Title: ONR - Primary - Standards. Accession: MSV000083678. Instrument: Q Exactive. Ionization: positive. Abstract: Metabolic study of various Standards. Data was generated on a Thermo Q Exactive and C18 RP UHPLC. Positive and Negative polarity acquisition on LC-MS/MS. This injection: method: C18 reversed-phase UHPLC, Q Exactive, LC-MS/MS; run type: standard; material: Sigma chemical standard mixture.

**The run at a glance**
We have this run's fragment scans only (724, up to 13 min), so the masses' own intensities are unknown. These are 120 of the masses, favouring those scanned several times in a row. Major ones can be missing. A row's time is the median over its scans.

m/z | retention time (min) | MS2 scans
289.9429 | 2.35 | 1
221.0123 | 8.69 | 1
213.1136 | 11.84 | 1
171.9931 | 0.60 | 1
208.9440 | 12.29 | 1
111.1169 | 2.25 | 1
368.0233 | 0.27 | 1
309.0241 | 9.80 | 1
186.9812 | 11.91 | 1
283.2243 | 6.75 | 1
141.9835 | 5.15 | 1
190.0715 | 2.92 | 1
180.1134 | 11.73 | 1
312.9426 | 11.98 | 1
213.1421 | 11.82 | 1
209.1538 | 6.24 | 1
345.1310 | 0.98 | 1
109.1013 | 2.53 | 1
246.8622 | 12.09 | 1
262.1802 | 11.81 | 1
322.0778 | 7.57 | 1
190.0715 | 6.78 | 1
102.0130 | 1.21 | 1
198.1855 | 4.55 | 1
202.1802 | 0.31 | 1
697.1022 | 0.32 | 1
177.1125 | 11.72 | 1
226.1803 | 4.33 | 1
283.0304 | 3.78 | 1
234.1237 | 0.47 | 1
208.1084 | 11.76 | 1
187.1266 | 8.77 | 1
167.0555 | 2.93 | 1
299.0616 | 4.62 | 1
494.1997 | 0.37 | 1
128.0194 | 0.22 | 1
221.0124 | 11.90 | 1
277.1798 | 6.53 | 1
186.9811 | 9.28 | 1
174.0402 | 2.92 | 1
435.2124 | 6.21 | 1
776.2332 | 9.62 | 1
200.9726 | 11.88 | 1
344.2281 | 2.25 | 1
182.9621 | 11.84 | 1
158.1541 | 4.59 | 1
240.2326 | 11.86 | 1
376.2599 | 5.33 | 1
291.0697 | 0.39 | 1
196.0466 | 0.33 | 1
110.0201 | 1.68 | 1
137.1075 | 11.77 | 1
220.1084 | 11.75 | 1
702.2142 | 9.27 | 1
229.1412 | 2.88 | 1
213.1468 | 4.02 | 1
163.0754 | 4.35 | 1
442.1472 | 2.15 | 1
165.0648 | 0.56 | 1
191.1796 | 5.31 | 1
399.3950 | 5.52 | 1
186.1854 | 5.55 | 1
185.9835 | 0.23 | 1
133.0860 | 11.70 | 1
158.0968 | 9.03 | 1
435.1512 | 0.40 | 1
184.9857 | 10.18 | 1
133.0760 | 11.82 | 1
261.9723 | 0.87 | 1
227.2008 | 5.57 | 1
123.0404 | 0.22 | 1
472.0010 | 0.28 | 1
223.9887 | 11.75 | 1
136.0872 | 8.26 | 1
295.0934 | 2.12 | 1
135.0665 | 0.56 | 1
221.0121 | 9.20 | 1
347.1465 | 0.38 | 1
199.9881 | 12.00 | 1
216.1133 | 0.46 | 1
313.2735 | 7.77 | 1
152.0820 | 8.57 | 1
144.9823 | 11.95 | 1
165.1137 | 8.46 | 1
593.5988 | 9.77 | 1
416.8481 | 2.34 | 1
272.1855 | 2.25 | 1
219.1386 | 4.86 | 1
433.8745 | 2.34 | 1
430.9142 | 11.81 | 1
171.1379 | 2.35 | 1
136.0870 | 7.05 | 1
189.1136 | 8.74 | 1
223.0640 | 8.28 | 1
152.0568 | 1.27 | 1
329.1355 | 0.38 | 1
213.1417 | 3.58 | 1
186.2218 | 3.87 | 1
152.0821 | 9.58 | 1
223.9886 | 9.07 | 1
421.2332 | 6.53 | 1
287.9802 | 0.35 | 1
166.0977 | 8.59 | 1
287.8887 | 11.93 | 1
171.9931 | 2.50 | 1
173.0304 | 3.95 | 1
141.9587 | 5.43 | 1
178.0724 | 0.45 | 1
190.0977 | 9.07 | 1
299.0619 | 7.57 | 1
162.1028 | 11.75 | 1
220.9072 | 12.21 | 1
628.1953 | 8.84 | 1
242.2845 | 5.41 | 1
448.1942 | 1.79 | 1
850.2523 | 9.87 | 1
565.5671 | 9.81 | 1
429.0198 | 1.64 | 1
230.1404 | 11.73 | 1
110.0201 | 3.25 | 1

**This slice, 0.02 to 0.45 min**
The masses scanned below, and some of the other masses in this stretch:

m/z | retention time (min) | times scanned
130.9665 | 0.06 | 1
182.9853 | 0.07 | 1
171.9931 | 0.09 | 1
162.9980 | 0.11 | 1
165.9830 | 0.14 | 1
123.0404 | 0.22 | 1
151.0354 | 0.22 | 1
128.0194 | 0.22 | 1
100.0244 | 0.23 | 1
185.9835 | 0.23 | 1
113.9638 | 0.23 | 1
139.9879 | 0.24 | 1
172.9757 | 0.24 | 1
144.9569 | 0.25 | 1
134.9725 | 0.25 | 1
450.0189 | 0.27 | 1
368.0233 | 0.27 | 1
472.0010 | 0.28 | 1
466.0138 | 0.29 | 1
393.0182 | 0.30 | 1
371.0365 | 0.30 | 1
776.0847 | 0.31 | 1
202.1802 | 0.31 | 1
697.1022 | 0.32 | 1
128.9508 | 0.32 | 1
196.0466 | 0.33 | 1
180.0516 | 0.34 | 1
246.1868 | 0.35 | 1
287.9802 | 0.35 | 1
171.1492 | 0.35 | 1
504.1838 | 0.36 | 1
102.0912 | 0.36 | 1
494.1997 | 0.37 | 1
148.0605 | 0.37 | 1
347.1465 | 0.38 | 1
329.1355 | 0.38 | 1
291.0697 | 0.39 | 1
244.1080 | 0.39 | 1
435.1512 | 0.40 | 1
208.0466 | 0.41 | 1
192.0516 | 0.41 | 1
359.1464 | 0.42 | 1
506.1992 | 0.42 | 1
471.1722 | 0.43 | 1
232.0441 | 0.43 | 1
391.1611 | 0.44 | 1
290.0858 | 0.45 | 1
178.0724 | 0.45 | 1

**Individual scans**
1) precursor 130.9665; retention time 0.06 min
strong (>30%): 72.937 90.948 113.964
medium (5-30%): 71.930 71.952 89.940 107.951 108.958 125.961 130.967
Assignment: Likely inorganic or metal-containing ion.

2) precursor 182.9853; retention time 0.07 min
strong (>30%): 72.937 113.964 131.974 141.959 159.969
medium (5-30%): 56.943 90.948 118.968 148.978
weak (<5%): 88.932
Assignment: Likely inorganic or metal-containing ion.

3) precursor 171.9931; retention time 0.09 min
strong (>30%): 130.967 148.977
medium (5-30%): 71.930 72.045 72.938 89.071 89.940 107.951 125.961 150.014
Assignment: Likely inorganic or metal-containing ion.

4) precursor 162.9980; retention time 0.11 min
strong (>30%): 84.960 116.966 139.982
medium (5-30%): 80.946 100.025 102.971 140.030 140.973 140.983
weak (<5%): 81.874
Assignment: Likely inorganic or metal-containing ion.

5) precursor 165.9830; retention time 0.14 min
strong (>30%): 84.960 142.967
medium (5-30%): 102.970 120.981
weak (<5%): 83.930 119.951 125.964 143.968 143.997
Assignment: Likely inorganic or metal-containing ion.

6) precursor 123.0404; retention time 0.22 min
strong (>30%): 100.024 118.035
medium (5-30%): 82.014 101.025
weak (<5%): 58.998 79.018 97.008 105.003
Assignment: Likely magnesium adduct ion: MgC4H7N2O+.

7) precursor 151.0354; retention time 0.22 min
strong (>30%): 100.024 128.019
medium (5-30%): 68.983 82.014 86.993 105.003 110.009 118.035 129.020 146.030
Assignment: Likely magnesium adduct ion: MgC5H7N2O2+.

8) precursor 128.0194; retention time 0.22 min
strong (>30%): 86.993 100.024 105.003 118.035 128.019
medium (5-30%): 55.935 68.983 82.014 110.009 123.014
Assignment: Likely magnesium adduct ion: MgC3H6NO3+.

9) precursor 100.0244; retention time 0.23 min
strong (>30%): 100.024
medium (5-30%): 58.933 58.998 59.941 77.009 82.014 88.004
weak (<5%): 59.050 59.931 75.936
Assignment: Losses from the precursor: H2O to 82.014. Formula: undetermined. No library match.

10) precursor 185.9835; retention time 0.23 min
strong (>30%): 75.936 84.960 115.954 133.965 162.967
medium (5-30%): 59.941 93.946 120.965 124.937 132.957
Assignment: Likely inorganic or metal-containing ion.

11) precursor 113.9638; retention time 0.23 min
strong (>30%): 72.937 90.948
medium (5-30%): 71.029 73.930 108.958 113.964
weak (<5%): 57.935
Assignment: Likely iron adduct ion: FeC2H4NO+.

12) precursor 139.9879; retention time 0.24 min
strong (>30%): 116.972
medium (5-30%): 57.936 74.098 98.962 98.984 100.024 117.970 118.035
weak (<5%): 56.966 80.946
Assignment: Likely inorganic or metal-containing ion.

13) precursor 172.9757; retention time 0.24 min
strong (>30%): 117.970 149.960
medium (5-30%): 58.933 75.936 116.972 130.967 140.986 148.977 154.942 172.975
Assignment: Likely inorganic or metal-containing ion.

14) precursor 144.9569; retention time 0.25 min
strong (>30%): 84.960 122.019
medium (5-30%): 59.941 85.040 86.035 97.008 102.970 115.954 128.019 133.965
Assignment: Likely inorganic or metal-containing ion.

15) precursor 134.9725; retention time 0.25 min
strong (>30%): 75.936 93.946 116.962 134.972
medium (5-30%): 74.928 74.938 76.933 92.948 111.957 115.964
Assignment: Likely inorganic or metal-containing ion.

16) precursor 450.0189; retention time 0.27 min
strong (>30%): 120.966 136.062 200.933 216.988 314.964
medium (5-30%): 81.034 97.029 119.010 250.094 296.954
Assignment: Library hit: Adenosine 5'-diphosphate; C10H15N5O10P2; [M+Na]+; Nc1ncnc2c1ncn2C1OC(COP(=O)(O)OP(=O)(O)O)C(O)C1O. Compound class: Nucleosides, nucleotides, and analogues / Purine nucleotides.
Annotated peaks:
314.964 = C5H10NaO10P2+ (loss of C5H5N5)
216.988 = C5H7NaO6P+
136.062 = C5H6N5+ protonated adenine
119.010 = C5H4NaO2+
97.029 = C5H5O2+

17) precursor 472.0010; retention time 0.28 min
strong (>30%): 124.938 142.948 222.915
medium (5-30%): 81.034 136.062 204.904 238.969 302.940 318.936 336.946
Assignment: Comes out with scan 16, and the two masses fit one molecule, C10H15N5O10P2, as [M+Na]+ there and [M+2Na-H]+ here. Without that clue: Likely inorganic or metal-containing ion.

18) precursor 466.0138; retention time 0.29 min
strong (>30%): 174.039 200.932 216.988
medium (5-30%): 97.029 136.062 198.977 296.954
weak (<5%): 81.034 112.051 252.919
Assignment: Ion formula C10H15N5NaO11P2+; adduct and structure open. Likely class: Purine nucleotides.
Annotated peaks:
216.988 = C5H7NaO6P+
198.977 = C5H5NaO5P+
136.062 = C5H6N5+
97.029 = C5H5O2+
81.034 = C5H5O+

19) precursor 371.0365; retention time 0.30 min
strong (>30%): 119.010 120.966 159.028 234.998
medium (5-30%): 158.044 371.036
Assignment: C10H13N4O8P, seen as [M+Na]+. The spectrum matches Inosine-5'-monophosphate, O=P(O)(O)OCC1OC(n2cnc3c(O)ncnc32)C(O)C1O (MSI level 2). (Nucleosides, nucleotides, and analogues > Purine nucleotides).
Annotated peaks:
371.036 = precursor
159.028 = C5H4N4NaO+
119.010 = C5H4NaO2+

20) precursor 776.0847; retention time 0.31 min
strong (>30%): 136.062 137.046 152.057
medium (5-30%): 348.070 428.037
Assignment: Formula: undetermined. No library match.

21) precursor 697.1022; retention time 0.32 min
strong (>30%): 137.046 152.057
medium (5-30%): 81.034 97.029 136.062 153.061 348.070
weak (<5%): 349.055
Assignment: Tentatively Inosine-5'-monophosphate, O=c1nc[nH]c2c1ncn2C1OC(COP(=O)(O)O)C(O)C1O (C10H13N4O8P, [2M+H]+). This ion alone may not settle the call.
Annotated peaks:
152.057 = C5H6N5O+
137.046 = C5H5N4O+
136.062 = C5H6N5+
97.029 = C5H5O2+
81.034 = C5H5O+

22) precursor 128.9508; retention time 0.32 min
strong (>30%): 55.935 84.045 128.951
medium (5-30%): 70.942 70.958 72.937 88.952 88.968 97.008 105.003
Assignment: Likely inorganic or metal-containing ion.

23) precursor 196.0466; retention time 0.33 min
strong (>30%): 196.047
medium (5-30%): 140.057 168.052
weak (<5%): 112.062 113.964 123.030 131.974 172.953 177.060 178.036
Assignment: C6H6N5O3+; most likely C6H5N5O3 as [M+H]+. No structure assigned.
Possible structures for C6H5N5O3 [M+H]+ (probability):
Leucopterin, Nc1nc2[nH]c(=O)c(=O)[nH]c2c(=O)[nH]1 (0.44)
not listed (0.56)
Annotated peaks:
196.047 = precursor
178.036 = C6H4N5O2+ (loss of H2O)
168.052 = C5H6N5O2+ (loss of CO)
123.030 = C4H3N4O+ (loss of C2H3NO2)

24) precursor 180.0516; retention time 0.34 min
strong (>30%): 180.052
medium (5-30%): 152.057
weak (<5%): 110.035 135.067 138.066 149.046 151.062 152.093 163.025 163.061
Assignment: [M+H]+ of C6H5N5O2; a weak lead is Xanthopterin, Nc1nc(O)c2[nH]c(=O)cnc2n1 or something close to it.

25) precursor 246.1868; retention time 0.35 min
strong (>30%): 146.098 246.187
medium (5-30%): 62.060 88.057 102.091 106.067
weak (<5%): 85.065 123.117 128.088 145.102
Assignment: Formula: undetermined. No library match.

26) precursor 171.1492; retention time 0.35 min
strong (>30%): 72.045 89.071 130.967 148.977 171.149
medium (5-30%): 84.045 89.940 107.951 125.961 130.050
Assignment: Best ion formula, uncertain: C9H19N2O+.

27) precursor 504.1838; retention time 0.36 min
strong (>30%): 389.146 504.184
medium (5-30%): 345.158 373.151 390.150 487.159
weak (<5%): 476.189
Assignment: Losses from the precursor: NH3 to 487.159. Formula candidates: C23H31NNaO10+, score 0.48. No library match.

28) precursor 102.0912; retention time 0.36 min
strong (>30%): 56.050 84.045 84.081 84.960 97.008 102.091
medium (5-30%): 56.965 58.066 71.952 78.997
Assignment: Ion formula C5H12NO+; adduct and structure open. Possibly formed in the source. Much of the strong signal is not assigned to this ion.

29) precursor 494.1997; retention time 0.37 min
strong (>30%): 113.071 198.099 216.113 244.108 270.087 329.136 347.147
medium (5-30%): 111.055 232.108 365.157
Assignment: Losses from the precursor: C5H7NO3 to 365.157. Formula: undetermined. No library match.

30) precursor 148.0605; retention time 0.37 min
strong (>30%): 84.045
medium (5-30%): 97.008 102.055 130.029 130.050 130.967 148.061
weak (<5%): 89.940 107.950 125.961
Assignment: [M+H]+ of glutamic acid (C5H9NO4); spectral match. NC(CCC(=O)O)C(=O)O Isomers are not excluded. Compound class: Organic acids and derivatives / Carboxylic acids and derivatives.
Annotated peaks:
148.061 = precursor
130.050 = C5H8NO3+ (loss of H2O)
102.055 = C4H8NO2+ (loss of CH2O2)
84.045 = C4H6NO+ (loss of CH2O2 + H2O)

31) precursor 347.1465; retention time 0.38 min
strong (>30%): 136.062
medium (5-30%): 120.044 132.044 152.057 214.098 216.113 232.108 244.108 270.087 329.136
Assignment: Formula only (level 4): ion C15H19N6O4+; adduct uncertain.
Annotated peaks:
329.136 = C15H17N6O3+ (loss of H2O)
270.087 = C14H12N3O3+ (loss of CH7N3O)
244.108 = C13H14N3O2+ (loss of C2H5N3O2)
232.108 = C12H14N3O2+ (loss of C3H5N3O2)
216.113 = C12H14N3O+ (loss of C3H5N3O3)
214.098 = C12H12N3O+ (loss of C3H7N3O3)
152.057 = C5H6N5O+ (loss of C10H13NO3)
136.062 = C5H6N5+
132.044 = C8H6NO+
120.044 = C7H6NO+

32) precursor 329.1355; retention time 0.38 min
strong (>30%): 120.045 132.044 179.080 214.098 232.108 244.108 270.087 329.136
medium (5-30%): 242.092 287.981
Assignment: Formula: undetermined. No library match.

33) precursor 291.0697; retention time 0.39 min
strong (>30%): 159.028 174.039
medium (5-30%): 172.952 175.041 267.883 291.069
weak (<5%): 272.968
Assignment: Likely Inosine, O=c1nc[nH]c2c1ncn2C1OC(CO)C(O)C1O (C10H12N4O5, [M+Na]+). Likely class: Purine nucleosides.
Possible structures for C10H12N4O5 [M+Na]+ (probability):
Inosine, O=c1nc[nH]c2c1ncn2C1OC(CO)C(O)C1O (0.75)
O=C1N=CN=C2C1C=NN2C1OC(CO)C(O)C1O (0.04)
not listed (0.21)
Annotated peaks:
291.069 = precursor
174.039 = C4H6N4O4+•
159.028 = C5H4N4NaO+ (loss of C5H8O4)

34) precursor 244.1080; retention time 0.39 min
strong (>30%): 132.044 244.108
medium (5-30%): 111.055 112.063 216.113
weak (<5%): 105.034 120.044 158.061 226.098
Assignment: Ion formula C13H14N3O2+; adduct and structure open.
Annotated peaks:
244.108 = precursor
226.098 = C13H12N3O+ (loss of H2O)
216.113 = C12H14N3O+ (loss of CO)
132.044 = C8H6NO+ (loss of C5H8N2O)
120.044 = C7H6NO+ (loss of C6H8N2O)
111.055 = C5H7N2O+ (loss of C8H7NO)

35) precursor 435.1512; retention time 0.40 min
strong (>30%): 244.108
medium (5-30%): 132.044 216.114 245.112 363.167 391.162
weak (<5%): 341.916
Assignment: Losses from the precursor: CO2 to 391.162. Formula candidates: C19H23N4O8+, score 0.78. Top candidate: [M+H]+ of C19H22N4O8. Assuming C19H23N4O8+: assigned product ions: 391.162 C18H23N4O6+, 363.167 C17H23N4O5+, 244.108 C13H14N3O2+, 216.114 C12H14N3O+, 132.044 C8H6NO+. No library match.

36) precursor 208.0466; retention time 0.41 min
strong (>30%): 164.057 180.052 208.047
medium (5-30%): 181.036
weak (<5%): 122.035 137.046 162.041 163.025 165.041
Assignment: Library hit: Pterin-6-carboxylic acid; C7H5N5O3; [M+H]+; Nc1nc(=O)c2nc(C(=O)O)cnc2[nH]1. (Organoheterocyclic compounds > Pteridines and derivatives).
Annotated peaks:
208.047 = precursor
181.036 = C6H5N4O3+ (loss of HCN)
180.052 = C6H6N5O2+ (loss of CO)
165.041 = C6H5N4O2+ (loss of HNCO)
164.057 = C6H6N5O+ (loss of CO2)
162.041 = C6H4N5O+ (loss of CH2O2)
137.046 = C5H5N4O+ (loss of C2HNO2)
122.035 = C5H4N3O+ (loss of C2H2N2O2)

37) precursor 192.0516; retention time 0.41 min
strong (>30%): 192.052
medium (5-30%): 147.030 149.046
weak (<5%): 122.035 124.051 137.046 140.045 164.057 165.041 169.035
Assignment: Ion formula C7H6N5O2+; adduct and structure open. Possibly formed in the source.
Annotated peaks:
192.052 = precursor
165.041 = C6H5N4O2+ (loss of HCN)
164.057 = C6H6N5O+ (loss of CO)
149.046 = C6H5N4O+ (loss of HNCO)
137.046 = C5H5N4O+ (loss of C2HNO)
124.051 = C5H6N3O+ (loss of C2N2O)
122.035 = C5H4N3O+ (loss of C2H2N2O)

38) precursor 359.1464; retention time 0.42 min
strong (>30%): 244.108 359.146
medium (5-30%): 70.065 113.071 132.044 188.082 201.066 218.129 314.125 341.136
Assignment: C16H19N6O4+; most likely C16H18N6O4 as [M+H]+. No structure assigned.
Possible structures for C16H18N6O4 [M+H]+ (probability):
CC1(C)NC(=O)N(CC(=O)NCCc2nc(-c3ccccn3)no2)C1=O (0.14)
not listed (0.86)
Annotated peaks:
359.146 = precursor
341.136 = C16H17N6O3+ (loss of H2O)
314.125 = C15H16N5O3+ (loss of CH3NO)
244.108 = C13H14N3O2+ (loss of C3H5N3O2)
218.129 = C12H16N3O+ (loss of C4H3N3O3)
201.066 = C11H9N2O2+ (loss of C5H10N4O2)
188.082 = C10H10N3O+ (loss of C6H9N3O3)
132.044 = C8H6NO+
113.071 = C5H9N2O+
70.065 = C4H8N+

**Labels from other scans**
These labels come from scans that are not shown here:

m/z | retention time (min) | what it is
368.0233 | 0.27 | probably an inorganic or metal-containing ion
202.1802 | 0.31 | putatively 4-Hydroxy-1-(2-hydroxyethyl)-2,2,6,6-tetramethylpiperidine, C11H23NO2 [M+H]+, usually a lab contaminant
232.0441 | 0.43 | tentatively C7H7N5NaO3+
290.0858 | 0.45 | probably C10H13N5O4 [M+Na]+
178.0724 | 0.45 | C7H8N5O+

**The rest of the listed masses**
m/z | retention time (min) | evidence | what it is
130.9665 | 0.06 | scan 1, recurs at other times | probably an inorganic or metal-containing ion (perhaps background, or a peak's tail)
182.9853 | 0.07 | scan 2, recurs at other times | probably an inorganic or metal-containing ion (perhaps background, or a peak's tail)
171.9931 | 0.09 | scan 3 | probably an inorganic or metal-containing ion
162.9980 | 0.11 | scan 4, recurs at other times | probably an inorganic or metal-containing ion (perhaps background, or a peak's tail)
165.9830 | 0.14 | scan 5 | probably an inorganic or metal-containing ion
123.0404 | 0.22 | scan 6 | probably a magnesium adduct ion
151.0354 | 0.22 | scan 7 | probably a magnesium adduct ion
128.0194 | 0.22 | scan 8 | probably a magnesium adduct ion
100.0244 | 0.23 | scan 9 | unassigned
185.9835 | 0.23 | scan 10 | probably an inorganic or metal-containing ion
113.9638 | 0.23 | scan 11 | probably an iron adduct ion
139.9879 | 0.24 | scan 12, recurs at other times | probably an inorganic or metal-containing ion (perhaps background, or a peak's tail)
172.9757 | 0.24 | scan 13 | probably an inorganic or metal-containing ion
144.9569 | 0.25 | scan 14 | probably an inorganic or metal-containing ion
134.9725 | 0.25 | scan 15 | probably an inorganic or metal-containing ion
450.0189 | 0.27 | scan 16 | putatively Adenosine 5'-diphosphate, C10H15N5O10P2 [M+Na]+
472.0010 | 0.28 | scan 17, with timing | probably [M+2Na-H]+ of the molecule that gives 450.0189 (putatively Adenosine 5'-diphosphate)
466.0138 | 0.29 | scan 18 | C10H15N5NaO11P2+
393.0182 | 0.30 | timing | probably [M+2Na-H]+ of the molecule that gives 371.0365 (putatively Inosine-5'-monophosphate)
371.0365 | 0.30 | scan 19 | putatively Inosine-5'-monophosphate, C10H13N4O8P [M+Na]+
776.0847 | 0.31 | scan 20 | unassigned
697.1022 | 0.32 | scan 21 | tentatively Inosine-5'-monophosphate, C10H13N4O8P [2M+H]+
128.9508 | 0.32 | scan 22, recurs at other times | probably an inorganic or metal-containing ion (perhaps background, or a peak's tail)
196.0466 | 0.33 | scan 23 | probably C6H5N5O3 [M+H]+
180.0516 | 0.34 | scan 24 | tentatively Xanthopterin or an isomer, C6H5N5O2 [M+H]+
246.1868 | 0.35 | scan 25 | unassigned
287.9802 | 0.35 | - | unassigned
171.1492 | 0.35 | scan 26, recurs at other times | tentatively C9H19N2O+ (perhaps background, or a peak's tail)
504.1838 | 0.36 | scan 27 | unassigned
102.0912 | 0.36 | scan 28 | probably C5H12NO+ (the spectrum may be mixed)
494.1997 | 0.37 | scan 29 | unassigned
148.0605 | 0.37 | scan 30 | putatively glutamic acid, C5H9NO4 [M+H]+
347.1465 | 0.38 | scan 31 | C15H19N6O4+
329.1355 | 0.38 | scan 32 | unassigned
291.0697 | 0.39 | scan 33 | likely Inosine, C10H12N4O5 [M+Na]+
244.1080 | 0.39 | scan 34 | C13H14N3O2+
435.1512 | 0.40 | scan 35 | unassigned
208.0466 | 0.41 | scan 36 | putatively Pterin-6-carboxylic acid, C7H5N5O3 [M+H]+
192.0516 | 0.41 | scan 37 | C7H6N5O2+
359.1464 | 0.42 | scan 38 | probably C16H18N6O4 [M+H]+
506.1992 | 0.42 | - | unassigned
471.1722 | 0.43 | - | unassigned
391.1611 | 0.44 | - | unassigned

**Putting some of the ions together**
- At 0.27 min, 2 masses probably come from one molecule, putatively Adenosine 5'-diphosphate (C10H15N5O10P2): 450.0189 [M+Na]+ and 472.0010 [M+2Na-H]+.
- At 0.30 min, 2 masses probably come from one molecule, putatively Inosine-5'-monophosphate (C10H13N4O8P): 371.0365 [M+Na]+ and 393.0182 [M+2Na-H]+.